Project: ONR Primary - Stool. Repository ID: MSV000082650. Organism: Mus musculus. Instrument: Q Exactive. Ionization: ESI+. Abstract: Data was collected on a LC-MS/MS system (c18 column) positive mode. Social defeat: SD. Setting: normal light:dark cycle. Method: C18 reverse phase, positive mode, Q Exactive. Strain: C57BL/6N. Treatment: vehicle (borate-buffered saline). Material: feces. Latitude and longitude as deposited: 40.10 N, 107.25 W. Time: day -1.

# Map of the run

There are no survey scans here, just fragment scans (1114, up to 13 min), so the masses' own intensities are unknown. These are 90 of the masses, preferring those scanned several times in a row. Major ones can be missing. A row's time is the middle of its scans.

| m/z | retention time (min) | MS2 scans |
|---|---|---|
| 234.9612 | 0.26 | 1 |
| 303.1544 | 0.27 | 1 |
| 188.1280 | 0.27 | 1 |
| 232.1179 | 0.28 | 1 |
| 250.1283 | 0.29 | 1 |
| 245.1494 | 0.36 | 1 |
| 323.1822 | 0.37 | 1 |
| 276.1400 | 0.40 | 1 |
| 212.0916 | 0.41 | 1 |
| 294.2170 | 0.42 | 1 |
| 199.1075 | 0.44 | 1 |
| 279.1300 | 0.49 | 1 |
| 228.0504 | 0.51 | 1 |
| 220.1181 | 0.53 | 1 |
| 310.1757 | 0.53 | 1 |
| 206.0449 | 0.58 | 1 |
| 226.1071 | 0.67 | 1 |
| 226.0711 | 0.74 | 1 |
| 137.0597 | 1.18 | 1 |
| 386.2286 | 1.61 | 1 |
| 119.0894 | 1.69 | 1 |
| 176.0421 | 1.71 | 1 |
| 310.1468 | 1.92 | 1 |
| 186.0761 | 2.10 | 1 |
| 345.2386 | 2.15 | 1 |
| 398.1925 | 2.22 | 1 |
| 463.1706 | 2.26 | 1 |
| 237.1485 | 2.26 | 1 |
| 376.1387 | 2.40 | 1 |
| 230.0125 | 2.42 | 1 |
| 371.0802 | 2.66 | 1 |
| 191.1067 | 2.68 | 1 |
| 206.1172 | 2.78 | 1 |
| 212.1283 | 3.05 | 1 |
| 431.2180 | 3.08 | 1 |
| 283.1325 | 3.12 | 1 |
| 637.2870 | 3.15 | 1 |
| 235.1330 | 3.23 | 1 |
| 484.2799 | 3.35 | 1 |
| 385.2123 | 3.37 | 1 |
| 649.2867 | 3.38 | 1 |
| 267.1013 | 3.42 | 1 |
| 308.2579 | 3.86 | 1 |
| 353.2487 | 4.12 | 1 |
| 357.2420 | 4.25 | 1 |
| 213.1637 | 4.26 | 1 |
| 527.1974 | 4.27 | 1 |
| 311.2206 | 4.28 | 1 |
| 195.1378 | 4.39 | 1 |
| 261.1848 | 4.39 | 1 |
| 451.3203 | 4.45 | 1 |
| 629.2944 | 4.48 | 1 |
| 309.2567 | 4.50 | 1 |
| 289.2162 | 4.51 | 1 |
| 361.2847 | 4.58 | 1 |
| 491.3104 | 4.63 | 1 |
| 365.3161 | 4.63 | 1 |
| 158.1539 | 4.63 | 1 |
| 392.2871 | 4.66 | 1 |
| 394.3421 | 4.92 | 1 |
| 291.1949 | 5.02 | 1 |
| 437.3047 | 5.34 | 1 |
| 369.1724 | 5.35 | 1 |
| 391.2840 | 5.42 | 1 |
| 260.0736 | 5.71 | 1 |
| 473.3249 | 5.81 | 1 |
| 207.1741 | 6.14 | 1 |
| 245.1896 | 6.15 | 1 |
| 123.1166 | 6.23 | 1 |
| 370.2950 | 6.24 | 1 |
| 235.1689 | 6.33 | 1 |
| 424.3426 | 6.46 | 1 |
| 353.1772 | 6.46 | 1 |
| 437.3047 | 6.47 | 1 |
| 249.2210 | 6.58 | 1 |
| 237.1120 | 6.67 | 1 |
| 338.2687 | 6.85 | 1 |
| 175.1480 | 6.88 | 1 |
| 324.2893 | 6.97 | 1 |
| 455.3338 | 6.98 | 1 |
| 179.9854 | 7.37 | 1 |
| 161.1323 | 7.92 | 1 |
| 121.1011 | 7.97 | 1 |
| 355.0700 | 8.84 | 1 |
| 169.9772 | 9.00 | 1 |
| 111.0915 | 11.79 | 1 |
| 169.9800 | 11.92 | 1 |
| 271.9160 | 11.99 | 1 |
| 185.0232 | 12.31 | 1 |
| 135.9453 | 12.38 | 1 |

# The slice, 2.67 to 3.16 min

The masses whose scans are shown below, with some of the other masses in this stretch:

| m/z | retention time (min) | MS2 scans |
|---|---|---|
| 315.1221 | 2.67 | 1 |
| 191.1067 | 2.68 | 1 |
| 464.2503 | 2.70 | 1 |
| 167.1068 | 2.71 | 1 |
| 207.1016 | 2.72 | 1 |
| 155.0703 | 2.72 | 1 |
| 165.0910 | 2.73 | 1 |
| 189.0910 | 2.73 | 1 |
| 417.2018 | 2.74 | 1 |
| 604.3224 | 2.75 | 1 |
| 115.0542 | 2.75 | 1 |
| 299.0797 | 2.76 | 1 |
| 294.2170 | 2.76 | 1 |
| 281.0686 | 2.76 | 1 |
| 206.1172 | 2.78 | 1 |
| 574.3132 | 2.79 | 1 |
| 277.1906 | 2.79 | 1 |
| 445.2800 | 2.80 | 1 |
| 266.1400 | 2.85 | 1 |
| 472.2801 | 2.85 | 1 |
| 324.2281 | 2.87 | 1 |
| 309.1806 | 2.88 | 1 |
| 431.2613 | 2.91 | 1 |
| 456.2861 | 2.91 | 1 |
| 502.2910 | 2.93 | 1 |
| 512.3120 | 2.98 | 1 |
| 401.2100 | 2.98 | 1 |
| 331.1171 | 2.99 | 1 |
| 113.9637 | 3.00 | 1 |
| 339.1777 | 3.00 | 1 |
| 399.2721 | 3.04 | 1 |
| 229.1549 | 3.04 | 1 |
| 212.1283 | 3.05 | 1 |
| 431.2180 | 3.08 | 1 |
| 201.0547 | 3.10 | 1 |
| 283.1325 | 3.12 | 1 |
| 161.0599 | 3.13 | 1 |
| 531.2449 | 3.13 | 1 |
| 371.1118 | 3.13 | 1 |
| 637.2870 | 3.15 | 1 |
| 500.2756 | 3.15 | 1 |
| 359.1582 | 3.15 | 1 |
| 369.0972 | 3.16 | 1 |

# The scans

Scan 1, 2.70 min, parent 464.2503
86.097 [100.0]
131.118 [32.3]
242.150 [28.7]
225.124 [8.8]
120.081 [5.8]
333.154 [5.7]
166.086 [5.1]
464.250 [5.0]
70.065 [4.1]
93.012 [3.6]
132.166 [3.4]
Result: Assigned ions: 242.150 C11H20N3O3+, 225.124 C11H17N2O3+, 131.118 C6H15N2O+, 86.097 C5H12N+. Ion C22H34N5O6+, likely [M+H]+ of C22H33N5O6; structure open. Likely class: Polypeptides.
Candidates for C22H33N5O6 [M+H]+, with the chance of each:
CC(C)CC(N)C(=O)NC(CCC(N)=O)C(=O)NCC(=O)NC(Cc1ccccc1)C(=O)O (in silico) (13%)
CCC(C)C(N)C(=O)NC(CCC(N)=O)C(=O)NCC(=O)NC(Cc1ccccc1)C(=O)O (in silico) (4%)
not listed (83%)

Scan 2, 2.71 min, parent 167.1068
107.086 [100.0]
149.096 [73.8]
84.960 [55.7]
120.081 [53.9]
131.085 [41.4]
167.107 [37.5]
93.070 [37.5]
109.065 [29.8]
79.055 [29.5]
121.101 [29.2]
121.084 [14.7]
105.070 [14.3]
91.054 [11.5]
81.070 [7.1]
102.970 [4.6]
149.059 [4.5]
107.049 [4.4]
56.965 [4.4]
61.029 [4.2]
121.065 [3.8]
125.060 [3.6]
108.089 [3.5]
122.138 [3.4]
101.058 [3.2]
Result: Neutral losses: H2O to 149.096, 2 H2O to 131.085, CH2O2 to 121.101, C2H4O2 to 107.086. By mass alone: 149.096 C10H13O+, 120.081 C8H10N+, 109.065 C7H9O+, 107.086 C8H11+, 93.070 C7H9+. Commonly read as 120.081 (phenylalanine immonium), though other structures fit. No formula scored well. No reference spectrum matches.

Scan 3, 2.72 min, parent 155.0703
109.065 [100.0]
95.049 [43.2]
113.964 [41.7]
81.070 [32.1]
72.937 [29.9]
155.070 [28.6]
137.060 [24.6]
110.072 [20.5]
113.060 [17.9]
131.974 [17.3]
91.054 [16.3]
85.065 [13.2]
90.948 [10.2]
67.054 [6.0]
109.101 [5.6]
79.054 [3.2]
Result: Neutral losses: H2O to 137.060, CH2O2 to 109.065, C2H4O2 to 95.049, C2H2O3 to 81.070. Peaks explained: 109.065 C7H9O+, 95.049 C6H7O+. Ion C8H11O3+, likely [M+H]+ of C8H10O3; structure open.

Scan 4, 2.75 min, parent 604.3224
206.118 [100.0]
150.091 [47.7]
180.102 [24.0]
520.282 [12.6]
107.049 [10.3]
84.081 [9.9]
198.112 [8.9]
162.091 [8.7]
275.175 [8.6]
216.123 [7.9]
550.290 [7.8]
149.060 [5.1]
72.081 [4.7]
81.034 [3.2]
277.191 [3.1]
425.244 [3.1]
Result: Fragments: 520.282 C30H38N3O5+, 206.118 C12H16NO2+, 180.102 C10H14NO2+, 150.091 C9H12NO+, 107.049 C7H7O+, 84.081 C5H10N+. Ion formula probably C31H46N3O9+.
Candidates for C31H45N3O9 [M+H]+, with the chance of each:
O=C(CCc1ccc(O)cc1)NCCCN(CCCCNCC(=O)C(O)C(O)C(O)CO)C(=O)CCc1ccc(O)cc1 (in silico) (14%)
not listed (86%)

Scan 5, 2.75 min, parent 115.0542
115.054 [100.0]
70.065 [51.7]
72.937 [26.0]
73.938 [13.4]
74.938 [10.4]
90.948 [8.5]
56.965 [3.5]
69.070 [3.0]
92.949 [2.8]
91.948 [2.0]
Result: No formula scored well. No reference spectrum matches.

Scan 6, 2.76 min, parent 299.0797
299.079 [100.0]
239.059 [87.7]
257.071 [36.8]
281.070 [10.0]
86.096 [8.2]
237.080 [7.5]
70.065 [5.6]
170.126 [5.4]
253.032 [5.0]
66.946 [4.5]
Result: Reads as metal adduct ion.

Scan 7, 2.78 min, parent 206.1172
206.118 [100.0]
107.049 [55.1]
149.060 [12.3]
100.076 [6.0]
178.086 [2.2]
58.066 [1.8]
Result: Fragment formulas: 178.086 C10H12NO2+, 149.060 C9H9O2+, 107.049 C7H7O+, 100.076 C5H10NO+. Ion formula C12H16NO2+; adduct and structure open.

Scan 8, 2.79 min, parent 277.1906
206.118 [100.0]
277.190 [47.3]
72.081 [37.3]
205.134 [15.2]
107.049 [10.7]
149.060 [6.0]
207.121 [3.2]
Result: Fragment formulas: 206.118 C12H16NO2+, 205.134 C12H17N2O+, 149.060 C9H9O2+, 107.049 C7H7O+, 72.081 C4H10N+. Ion formula probably C16H25N2O2+.

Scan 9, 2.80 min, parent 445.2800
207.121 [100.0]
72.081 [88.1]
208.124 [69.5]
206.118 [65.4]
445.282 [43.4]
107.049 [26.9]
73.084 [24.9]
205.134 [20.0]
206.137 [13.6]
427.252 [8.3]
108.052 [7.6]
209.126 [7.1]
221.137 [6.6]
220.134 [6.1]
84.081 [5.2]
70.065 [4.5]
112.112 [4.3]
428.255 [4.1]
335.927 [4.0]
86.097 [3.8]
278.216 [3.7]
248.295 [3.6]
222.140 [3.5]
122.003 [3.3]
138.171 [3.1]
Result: By mass alone: 107.049 C7H7O+, 84.081 C5H10N+, 72.081 C4H10N+. Candidate ion formulas, none certain: C24H37N4O4+, score 0.47. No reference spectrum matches.

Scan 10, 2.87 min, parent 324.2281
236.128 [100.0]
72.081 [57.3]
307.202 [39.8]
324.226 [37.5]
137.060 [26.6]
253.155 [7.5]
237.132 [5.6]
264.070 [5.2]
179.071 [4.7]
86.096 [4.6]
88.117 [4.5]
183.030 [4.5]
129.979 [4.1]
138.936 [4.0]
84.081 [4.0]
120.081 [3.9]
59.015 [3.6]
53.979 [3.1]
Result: Assigned ions: 307.202 C17H27N2O3+, 253.155 C13H21N2O3+, 236.128 C13H18NO3+, 179.071 C10H11O3+, 137.060 C8H9O2+, 72.081 C4H10N+. Ion C17H30N3O3+, likely [M+H]+ of C17H29N3O3; structure open.
Candidates for C17H29N3O3 [M+H]+, with the chance of each:
COc1cc(CCC(=O)NCCCNCCCCN)ccc1O (in silico) (19%)
COc1cc(CCC(=O)NCCCCNCCCN)ccc1O (in silico) (3%)
not listed (78%)

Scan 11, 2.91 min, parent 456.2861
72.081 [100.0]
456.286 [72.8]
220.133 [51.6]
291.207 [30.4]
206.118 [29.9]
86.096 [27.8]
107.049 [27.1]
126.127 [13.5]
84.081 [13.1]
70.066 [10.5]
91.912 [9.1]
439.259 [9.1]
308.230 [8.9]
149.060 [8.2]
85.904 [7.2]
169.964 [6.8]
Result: Assigned ions: 291.207 C17H27N2O2+, 220.133 C13H18NO2+, 206.118 C12H16NO2+, 72.081 C4H10N+. Ion formula C26H38N3O4+; adduct and structure open. Likely class: Phenols.

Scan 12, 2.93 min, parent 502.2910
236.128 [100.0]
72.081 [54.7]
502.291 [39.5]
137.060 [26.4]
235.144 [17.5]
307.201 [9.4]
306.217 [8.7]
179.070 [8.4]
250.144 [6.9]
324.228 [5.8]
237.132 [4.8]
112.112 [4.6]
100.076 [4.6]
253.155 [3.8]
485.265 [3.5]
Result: Assigned product ions: 236.128 C13H18NO3+, 235.144 C13H19N2O2+, 137.060 C8H9O2+, 72.081 C4H10N+. Ion C27H40N3O6+, likely [M+H]+ of C27H39N3O6; structure open. Likely class: Phenols.
Candidates for C27H39N3O6 [M+H]+, with the chance of each:
COc1cc(CCC(=O)NCCCCNCCCNC(=O)CCc2ccc(O)c(OC)c2)ccc1O (in silico) (16%)
COc1ccc(CCC(=O)NCCCCNCCCNC(=O)CCc2ccc(OC)c(O)c2)cc1O (in silico) (3%)
not listed (81%)

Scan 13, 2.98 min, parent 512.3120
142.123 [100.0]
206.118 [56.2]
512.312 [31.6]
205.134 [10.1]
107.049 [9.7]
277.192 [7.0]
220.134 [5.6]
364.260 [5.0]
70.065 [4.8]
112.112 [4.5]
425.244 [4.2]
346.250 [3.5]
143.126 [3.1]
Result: Fragments: 277.192 C16H25N2O2+, 220.134 C13H18NO2+, 206.118 C12H16NO2+, 205.134 C12H17N2O+, 142.123 C8H16NO+, 107.049 C7H7O+. Ion formula probably C29H42N3O5+.

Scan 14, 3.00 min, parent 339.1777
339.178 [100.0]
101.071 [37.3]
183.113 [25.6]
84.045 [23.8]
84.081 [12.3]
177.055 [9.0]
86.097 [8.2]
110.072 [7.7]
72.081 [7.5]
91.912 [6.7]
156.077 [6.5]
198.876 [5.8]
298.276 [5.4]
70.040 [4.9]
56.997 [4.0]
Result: By mass alone: 110.072 C5H8N3+, 101.071 C4H9N2O+, 86.097 C5H12N+, 84.081 C5H10N+, 84.045 C4H6NO+. Commonly read as 110.072 (histidine immonium), 86.097 (leucine or isoleucine immonium), 84.081 (lysine or pipecolate immonium), though other structures fit. Candidate ion formulas, none certain: C14H23N6O4+, score 0.22. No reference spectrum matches.

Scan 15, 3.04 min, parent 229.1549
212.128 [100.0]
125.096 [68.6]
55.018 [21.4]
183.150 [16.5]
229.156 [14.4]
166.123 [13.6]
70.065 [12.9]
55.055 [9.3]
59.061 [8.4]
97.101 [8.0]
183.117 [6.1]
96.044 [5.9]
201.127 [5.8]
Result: Fragments: 212.128 C11H18NO3+, 125.096 C8H13O+. Ion formula C11H21N2O3+; adduct and structure open. Possibly formed in the source.

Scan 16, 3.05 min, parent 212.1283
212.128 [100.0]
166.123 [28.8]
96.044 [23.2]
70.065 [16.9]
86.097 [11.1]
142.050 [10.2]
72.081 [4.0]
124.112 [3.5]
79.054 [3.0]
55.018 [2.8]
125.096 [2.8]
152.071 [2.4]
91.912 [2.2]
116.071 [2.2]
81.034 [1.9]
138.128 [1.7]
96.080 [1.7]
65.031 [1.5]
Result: Fragment formulas: 166.123 C10H16NO+, 96.044 C5H6NO+, 86.097 C5H12N+, 70.065 C4H8N+. Ion formula C11H18NO3+; adduct and structure open. Likely class: Carboxylic acids and derivatives.

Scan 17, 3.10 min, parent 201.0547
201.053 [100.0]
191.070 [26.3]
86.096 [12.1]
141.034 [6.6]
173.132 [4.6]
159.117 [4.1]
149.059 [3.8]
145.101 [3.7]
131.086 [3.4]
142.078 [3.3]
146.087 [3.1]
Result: Neutral losses: C2H4O2 to 141.034. No formula scored well. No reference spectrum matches.

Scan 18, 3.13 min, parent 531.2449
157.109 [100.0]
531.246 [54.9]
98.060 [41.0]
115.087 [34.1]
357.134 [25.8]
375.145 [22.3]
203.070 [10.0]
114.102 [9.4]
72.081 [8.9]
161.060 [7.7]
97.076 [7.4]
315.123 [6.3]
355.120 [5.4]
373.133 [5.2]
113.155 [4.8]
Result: By mass alone: 157.109 C6H13N4O+, 115.087 C5H11N2O+, 114.102 C5H12N3+, 98.060 C5H8NO+, 72.081 C4H10N+. No formula scored well. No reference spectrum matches.

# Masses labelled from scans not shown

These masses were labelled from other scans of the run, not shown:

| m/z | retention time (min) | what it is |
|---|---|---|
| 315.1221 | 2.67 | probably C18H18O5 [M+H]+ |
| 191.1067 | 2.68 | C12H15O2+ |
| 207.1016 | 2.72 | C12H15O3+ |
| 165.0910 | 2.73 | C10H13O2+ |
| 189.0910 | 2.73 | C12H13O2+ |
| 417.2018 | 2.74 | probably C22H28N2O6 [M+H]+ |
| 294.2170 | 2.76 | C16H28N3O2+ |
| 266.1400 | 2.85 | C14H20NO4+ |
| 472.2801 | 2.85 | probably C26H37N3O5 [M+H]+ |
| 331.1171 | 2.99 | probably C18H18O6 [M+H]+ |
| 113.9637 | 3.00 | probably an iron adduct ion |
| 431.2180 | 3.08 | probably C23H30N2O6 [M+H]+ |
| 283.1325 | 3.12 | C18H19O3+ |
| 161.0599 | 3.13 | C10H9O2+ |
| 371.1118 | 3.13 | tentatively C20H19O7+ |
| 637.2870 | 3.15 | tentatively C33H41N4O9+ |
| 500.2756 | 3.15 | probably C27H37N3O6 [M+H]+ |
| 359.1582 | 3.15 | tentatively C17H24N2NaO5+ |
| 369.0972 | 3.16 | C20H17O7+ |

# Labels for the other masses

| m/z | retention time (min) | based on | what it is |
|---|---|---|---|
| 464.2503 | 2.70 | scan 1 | probably C22H33N5O6 [M+H]+ |
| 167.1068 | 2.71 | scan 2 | unknown |
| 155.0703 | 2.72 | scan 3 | probably C8H10O3 [M+H]+ |
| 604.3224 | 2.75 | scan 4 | tentatively C31H46N3O9+ |
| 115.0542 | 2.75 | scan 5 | unknown |
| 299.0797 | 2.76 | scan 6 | probably a metal adduct ion |
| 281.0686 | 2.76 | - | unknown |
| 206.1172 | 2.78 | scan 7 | C12H16NO2+ |
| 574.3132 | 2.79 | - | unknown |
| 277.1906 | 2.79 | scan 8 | tentatively C16H25N2O2+ |
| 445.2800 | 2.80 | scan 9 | unknown |
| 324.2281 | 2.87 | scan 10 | probably C17H29N3O3 [M+H]+ |
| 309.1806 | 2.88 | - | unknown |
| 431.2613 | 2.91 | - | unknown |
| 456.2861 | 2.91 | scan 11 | C26H38N3O4+ |
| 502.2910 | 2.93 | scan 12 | probably C27H39N3O6 [M+H]+ |
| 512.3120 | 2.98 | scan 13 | tentatively C29H42N3O5+ |
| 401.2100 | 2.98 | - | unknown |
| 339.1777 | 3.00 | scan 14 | unknown |
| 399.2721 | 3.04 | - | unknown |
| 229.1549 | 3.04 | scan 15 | C11H21N2O3+ |
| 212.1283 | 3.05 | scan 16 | C11H18NO3+ |
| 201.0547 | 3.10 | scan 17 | unknown |
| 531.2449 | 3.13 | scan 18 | unknown |